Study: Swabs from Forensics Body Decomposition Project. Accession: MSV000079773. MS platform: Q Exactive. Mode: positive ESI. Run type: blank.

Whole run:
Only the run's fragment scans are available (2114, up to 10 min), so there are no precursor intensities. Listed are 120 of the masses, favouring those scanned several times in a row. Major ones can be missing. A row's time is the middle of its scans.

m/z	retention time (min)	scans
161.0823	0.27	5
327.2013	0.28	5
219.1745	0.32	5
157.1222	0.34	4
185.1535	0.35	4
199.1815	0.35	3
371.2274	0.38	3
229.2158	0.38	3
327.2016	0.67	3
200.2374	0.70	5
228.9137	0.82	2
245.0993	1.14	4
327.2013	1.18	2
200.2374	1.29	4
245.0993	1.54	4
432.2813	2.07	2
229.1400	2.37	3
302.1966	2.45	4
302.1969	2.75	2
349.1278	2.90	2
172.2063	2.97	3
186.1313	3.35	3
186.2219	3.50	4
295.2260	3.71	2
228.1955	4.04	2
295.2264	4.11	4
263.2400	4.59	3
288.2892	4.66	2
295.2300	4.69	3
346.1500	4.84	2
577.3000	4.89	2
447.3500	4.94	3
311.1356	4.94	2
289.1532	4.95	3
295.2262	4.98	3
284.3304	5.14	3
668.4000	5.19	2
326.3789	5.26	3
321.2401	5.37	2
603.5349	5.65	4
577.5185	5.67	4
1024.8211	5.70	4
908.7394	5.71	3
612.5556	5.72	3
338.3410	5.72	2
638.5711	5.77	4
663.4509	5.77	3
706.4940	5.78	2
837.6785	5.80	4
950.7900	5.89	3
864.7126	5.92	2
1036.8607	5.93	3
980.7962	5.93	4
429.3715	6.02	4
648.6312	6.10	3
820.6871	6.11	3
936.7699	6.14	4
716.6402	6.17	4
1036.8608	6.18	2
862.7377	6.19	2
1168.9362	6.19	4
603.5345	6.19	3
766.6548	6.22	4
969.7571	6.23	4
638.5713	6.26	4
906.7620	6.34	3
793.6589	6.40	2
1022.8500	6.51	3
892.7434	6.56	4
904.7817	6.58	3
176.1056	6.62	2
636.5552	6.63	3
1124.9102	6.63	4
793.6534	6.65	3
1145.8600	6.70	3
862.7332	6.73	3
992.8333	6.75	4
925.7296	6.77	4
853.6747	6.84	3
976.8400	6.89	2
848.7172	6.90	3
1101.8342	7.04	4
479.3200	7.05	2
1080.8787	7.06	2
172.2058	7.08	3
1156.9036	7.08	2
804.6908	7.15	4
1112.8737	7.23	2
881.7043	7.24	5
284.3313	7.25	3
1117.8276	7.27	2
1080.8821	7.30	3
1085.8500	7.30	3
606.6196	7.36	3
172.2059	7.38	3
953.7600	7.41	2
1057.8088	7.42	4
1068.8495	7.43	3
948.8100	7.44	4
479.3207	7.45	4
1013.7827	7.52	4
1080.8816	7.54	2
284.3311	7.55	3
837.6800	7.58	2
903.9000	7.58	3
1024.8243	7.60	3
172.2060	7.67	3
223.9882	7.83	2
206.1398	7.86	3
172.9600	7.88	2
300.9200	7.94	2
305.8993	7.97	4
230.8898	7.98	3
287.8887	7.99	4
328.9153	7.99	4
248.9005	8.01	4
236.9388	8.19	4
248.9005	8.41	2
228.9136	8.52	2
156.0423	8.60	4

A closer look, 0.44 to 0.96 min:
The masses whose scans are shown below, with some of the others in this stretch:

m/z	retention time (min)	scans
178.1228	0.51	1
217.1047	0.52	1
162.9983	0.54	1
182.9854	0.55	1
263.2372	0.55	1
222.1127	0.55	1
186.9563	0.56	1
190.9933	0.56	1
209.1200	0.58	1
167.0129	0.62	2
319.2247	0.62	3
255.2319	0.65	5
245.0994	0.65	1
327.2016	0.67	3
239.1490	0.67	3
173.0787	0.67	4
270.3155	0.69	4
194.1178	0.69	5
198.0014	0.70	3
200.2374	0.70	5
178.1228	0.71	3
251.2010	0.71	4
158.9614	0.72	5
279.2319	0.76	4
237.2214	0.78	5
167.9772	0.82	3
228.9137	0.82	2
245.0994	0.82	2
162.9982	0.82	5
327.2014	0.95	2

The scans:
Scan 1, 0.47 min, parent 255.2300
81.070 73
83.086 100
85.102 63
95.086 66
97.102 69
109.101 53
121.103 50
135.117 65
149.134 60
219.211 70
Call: The ion is C16H31O2+. Estimated probability 1.00. Class: Fatty Acyls.
Peaks: 81.070 = C6H9+ | 83.086 = C6H11+ | 85.102 = C6H13+ | 95.086 = C7H11+ | 97.102 = C7H13+ | 109.101 = C8H13+ | 121.103 = C9H13+ | 135.117 = C10H15+ | 219.211 = C16H27+ loss of 2 H2O

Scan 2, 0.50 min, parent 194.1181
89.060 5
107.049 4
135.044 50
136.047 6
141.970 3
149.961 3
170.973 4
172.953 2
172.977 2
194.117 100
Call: The ion is C11H16NO2+. Estimated probability 0.99.
Peaks: 107.049 = C7H7O+ loss of C4H9NO | 135.044 = C8H7O2+ loss of C3H9N | 194.117 = C11H16NO2+ (precursor)

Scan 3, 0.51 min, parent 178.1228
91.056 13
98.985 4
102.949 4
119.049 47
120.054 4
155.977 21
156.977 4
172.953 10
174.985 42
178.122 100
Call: Tentative composition C11H16NO+.

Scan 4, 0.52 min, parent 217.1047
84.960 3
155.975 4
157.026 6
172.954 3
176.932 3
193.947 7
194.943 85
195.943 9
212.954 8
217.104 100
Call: Likely inorganic or metal-containing ion. Estimated probability 0.80.

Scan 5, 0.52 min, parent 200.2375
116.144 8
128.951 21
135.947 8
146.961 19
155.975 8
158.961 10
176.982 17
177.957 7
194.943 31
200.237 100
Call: Likely inorganic or metal-containing ion. Estimated probability 0.80.

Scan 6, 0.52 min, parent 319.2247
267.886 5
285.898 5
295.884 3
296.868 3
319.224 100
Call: The ion is C18H32NaO3+. This ion alone may not settle the call.

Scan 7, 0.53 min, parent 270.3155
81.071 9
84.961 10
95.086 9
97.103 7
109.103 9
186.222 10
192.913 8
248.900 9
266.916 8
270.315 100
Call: Tentative composition C18H40N+.

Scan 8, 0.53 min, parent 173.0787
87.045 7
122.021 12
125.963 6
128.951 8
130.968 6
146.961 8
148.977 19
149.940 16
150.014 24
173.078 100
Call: Tentative composition C6H14NaO4+. This spectrum alone may not be enough to confirm it.

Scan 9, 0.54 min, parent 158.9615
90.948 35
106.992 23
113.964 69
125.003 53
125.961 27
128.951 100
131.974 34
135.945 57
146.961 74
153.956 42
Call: Likely salt cluster ion. Estimated probability 0.80.

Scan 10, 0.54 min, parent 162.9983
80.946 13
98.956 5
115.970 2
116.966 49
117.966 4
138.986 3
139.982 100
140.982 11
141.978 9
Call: Likely inorganic or metal-containing ion. Estimated probability 0.80.

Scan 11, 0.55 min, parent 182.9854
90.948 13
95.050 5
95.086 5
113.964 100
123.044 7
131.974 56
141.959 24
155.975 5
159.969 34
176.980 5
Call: Likely inorganic or metal-containing ion. Estimated probability 0.80.

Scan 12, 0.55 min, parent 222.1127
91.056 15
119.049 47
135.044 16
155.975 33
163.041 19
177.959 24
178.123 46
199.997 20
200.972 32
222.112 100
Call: The ion is C12H16NO3+.

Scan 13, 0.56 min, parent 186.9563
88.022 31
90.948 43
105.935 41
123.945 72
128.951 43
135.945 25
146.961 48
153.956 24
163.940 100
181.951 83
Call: Likely inorganic or metal-containing ion. Estimated probability 0.80.

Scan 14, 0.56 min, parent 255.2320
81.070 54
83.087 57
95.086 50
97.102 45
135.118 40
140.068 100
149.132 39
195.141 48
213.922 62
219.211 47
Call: The ion is C16H31O2+. Estimated probability 1.00.
Peaks: 81.070 = C6H9+ | 83.087 = C6H11+ | 95.086 = C7H11+ | 97.102 = C7H13+ | 135.118 = C10H15+ | 219.211 = C16H27+ loss of 2 H2O

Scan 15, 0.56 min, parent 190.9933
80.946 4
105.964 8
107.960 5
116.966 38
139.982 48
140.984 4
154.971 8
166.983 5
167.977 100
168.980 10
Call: Likely inorganic or metal-containing ion. Estimated probability 0.80.

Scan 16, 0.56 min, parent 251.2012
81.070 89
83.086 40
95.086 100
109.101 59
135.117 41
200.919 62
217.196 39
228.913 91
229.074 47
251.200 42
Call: The ion is C16H27O2+. Estimated probability 0.99.
Peaks: 81.070 = C6H9+ | 83.086 = C6H11+ | 95.086 = C7H11+ | 109.101 = C8H13+ | 135.117 = C10H15+ | 251.200 = C16H27O2+ (precursor)

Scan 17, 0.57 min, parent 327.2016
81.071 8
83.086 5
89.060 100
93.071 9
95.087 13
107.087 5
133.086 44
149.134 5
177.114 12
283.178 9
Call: Likely heptaethylene glycol, OCCOCCOCCOCCOCCOCCOCCO (C14H30O8, [M+H]+). Estimated probability 0.84.
Peaks: 81.071 = C6H9+ | 83.086 = C6H11+ | 89.060 = C4H9O2+ (*CCOCCO) | 93.071 = C7H9+ | 95.087 = C7H11+ | 107.087 = C8H11+ | 133.086 = C6H13O3+ (*CCOCCOCCO) | 149.134 = C11H17+ | 283.178 = C12H27O7+ loss of C2H4O
Candidates for C14H30O8 [M+H]+, with the chance of each: 0.84 heptaethylene glycol, OCCOCCOCCOCCOCCOCCOCCO | 0.16 none of these

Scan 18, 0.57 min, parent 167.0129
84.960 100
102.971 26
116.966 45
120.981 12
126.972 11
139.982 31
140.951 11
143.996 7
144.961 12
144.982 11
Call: Likely inorganic or metal-containing ion. Estimated probability 0.80.

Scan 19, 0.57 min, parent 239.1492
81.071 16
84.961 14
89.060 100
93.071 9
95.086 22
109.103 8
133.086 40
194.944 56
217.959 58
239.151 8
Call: The ion is C10H23O6+. Estimated probability 0.93. Class: Organooxygen compounds. Possibly formed in the source.
Peaks: 81.071 = C6H9+ | 89.060 = C4H9O2+ | 93.071 = C7H9+ | 95.086 = C7H11+ | 109.103 = C8H13+ | 133.086 = C6H13O3+ | 239.151 = C10H23O6+ (precursor)

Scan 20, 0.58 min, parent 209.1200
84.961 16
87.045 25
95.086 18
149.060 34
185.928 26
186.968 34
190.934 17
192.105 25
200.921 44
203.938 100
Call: Unknown.

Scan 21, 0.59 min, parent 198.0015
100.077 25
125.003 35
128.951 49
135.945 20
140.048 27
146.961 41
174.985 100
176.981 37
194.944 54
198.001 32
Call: Reads as calcium adduct ion (CaC7H10O2S+). Estimated probability 0.71.

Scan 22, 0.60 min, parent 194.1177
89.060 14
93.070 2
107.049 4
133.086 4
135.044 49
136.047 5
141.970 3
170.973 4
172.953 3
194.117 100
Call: The ion is C11H16NO2+. Estimated probability 0.99.
Peaks: 93.070 = C7H9+ | 107.049 = C7H7O+ loss of C4H9NO | 135.044 = C8H7O2+ loss of C3H9N | 194.117 = C11H16NO2+ (precursor)

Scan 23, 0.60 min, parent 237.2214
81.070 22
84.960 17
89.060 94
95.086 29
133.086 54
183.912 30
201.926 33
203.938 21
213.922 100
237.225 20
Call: Tentative composition C16H29O+. Much of the strong signal is not assigned to this ion.

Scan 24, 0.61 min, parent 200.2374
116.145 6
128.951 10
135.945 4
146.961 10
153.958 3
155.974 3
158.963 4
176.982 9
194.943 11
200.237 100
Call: Likely inorganic or metal-containing ion. Estimated probability 0.80.

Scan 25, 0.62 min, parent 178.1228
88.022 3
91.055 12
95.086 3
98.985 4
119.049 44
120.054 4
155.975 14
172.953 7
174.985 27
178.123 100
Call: Tentative composition C11H16NO+. Estimated probability 0.87.
Peaks: 91.055 = C7H7+ loss of C4H9NO | 95.086 = C7H11+ loss of C4H5NO | 119.049 = C8H7O+ loss of C3H9N | 178.123 = C11H16NO+ (precursor)

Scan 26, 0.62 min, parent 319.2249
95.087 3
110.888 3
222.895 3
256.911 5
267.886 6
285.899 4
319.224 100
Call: The ion is C18H32NaO3+. This ion alone may not settle the call.

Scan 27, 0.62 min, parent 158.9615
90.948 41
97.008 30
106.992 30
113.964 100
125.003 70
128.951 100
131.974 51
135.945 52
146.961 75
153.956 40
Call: Likely salt cluster ion. Estimated probability 0.80.

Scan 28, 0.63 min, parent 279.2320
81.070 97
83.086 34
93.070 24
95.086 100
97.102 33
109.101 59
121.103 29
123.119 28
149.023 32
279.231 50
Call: The ion is C18H31O2+. Estimated probability 1.00. Class: Fatty Acyls.
Peaks: 81.070 = C6H9+ | 83.086 = C6H11+ | 93.070 = C7H9+ | 95.086 = C7H11+ | 97.102 = C7H13+ | 109.101 = C8H13+ | 121.103 = C9H13+ | 279.231 = C18H31O2+ (precursor)

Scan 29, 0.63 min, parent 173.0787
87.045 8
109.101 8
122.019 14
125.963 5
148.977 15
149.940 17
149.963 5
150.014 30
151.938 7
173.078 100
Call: Tentative composition C6H14NaO4+. This spectrum alone may not be enough to confirm it.

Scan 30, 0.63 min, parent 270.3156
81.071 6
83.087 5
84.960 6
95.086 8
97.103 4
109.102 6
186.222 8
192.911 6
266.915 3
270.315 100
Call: Tentative composition C18H40N+.

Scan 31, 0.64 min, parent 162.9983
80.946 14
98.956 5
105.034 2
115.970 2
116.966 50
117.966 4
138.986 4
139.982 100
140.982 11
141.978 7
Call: Likely inorganic or metal-containing ion. Estimated probability 0.80.

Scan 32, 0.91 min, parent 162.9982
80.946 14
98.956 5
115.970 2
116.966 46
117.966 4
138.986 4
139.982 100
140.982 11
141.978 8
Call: Likely inorganic or metal-containing ion. Estimated probability 0.80.

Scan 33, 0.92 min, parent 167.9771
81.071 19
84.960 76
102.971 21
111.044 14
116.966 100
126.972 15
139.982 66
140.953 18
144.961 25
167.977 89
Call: Likely inorganic or metal-containing ion. Estimated probability 0.80.

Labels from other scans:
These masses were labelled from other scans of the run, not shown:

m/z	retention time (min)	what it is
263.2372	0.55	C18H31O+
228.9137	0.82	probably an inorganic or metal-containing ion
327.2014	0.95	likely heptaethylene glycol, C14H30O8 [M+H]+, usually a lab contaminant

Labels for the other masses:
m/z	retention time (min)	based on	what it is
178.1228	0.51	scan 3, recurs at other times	tentatively C11H16NO+ (perhaps background, or a peak's tail)
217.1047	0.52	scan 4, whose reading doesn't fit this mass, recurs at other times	unassigned (perhaps background, or a peak's tail)
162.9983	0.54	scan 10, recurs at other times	probably an inorganic or metal-containing ion (perhaps background, or a peak's tail)
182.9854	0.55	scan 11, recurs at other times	probably an inorganic or metal-containing ion (perhaps background, or a peak's tail)
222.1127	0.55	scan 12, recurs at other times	probably C12H16NO3+ (perhaps background, or a peak's tail)
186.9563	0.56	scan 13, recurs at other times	probably an inorganic or metal-containing ion (perhaps background, or a peak's tail)
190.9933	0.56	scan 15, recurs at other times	probably an inorganic or metal-containing ion (perhaps background, or a peak's tail)
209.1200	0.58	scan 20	unassigned
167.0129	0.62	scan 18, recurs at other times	probably an inorganic or metal-containing ion (perhaps background, or a peak's tail)
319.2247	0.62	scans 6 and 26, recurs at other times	probably C18H32NaO3+ (perhaps background, or a peak's tail)
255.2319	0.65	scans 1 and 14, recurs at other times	C16H31O2+ (perhaps background, or a peak's tail)
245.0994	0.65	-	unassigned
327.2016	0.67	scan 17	likely heptaethylene glycol, C14H30O8 [M+H]+, usually a lab contaminant
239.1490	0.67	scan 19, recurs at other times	C10H23O6+ (perhaps background, or a peak's tail)
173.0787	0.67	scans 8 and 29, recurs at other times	tentatively C6H14NaO4+ (perhaps background, or a peak's tail)
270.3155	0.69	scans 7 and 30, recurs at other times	tentatively C18H40N+ (perhaps background, or a peak's tail)
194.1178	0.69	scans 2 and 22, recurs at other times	C11H16NO2+ (perhaps background, or a peak's tail)
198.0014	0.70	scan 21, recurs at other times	probably a calcium adduct ion (perhaps background, or a peak's tail)
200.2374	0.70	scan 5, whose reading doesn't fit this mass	unassigned
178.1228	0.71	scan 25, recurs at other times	tentatively C11H16NO+ (perhaps background, or a peak's tail)
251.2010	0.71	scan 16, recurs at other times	C16H27O2+ (perhaps background, or a peak's tail)
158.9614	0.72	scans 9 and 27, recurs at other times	probably a salt cluster ion (perhaps background, or a peak's tail)
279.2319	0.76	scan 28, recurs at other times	C18H31O2+ (perhaps background, or a peak's tail)
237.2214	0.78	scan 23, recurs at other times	tentatively C16H29O+ (the spectrum may be mixed) (perhaps background, or a peak's tail)
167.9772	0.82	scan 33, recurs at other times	probably an inorganic or metal-containing ion (perhaps background, or a peak's tail)
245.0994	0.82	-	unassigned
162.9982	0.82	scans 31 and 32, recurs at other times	probably an inorganic or metal-containing ion (perhaps background, or a peak's tail)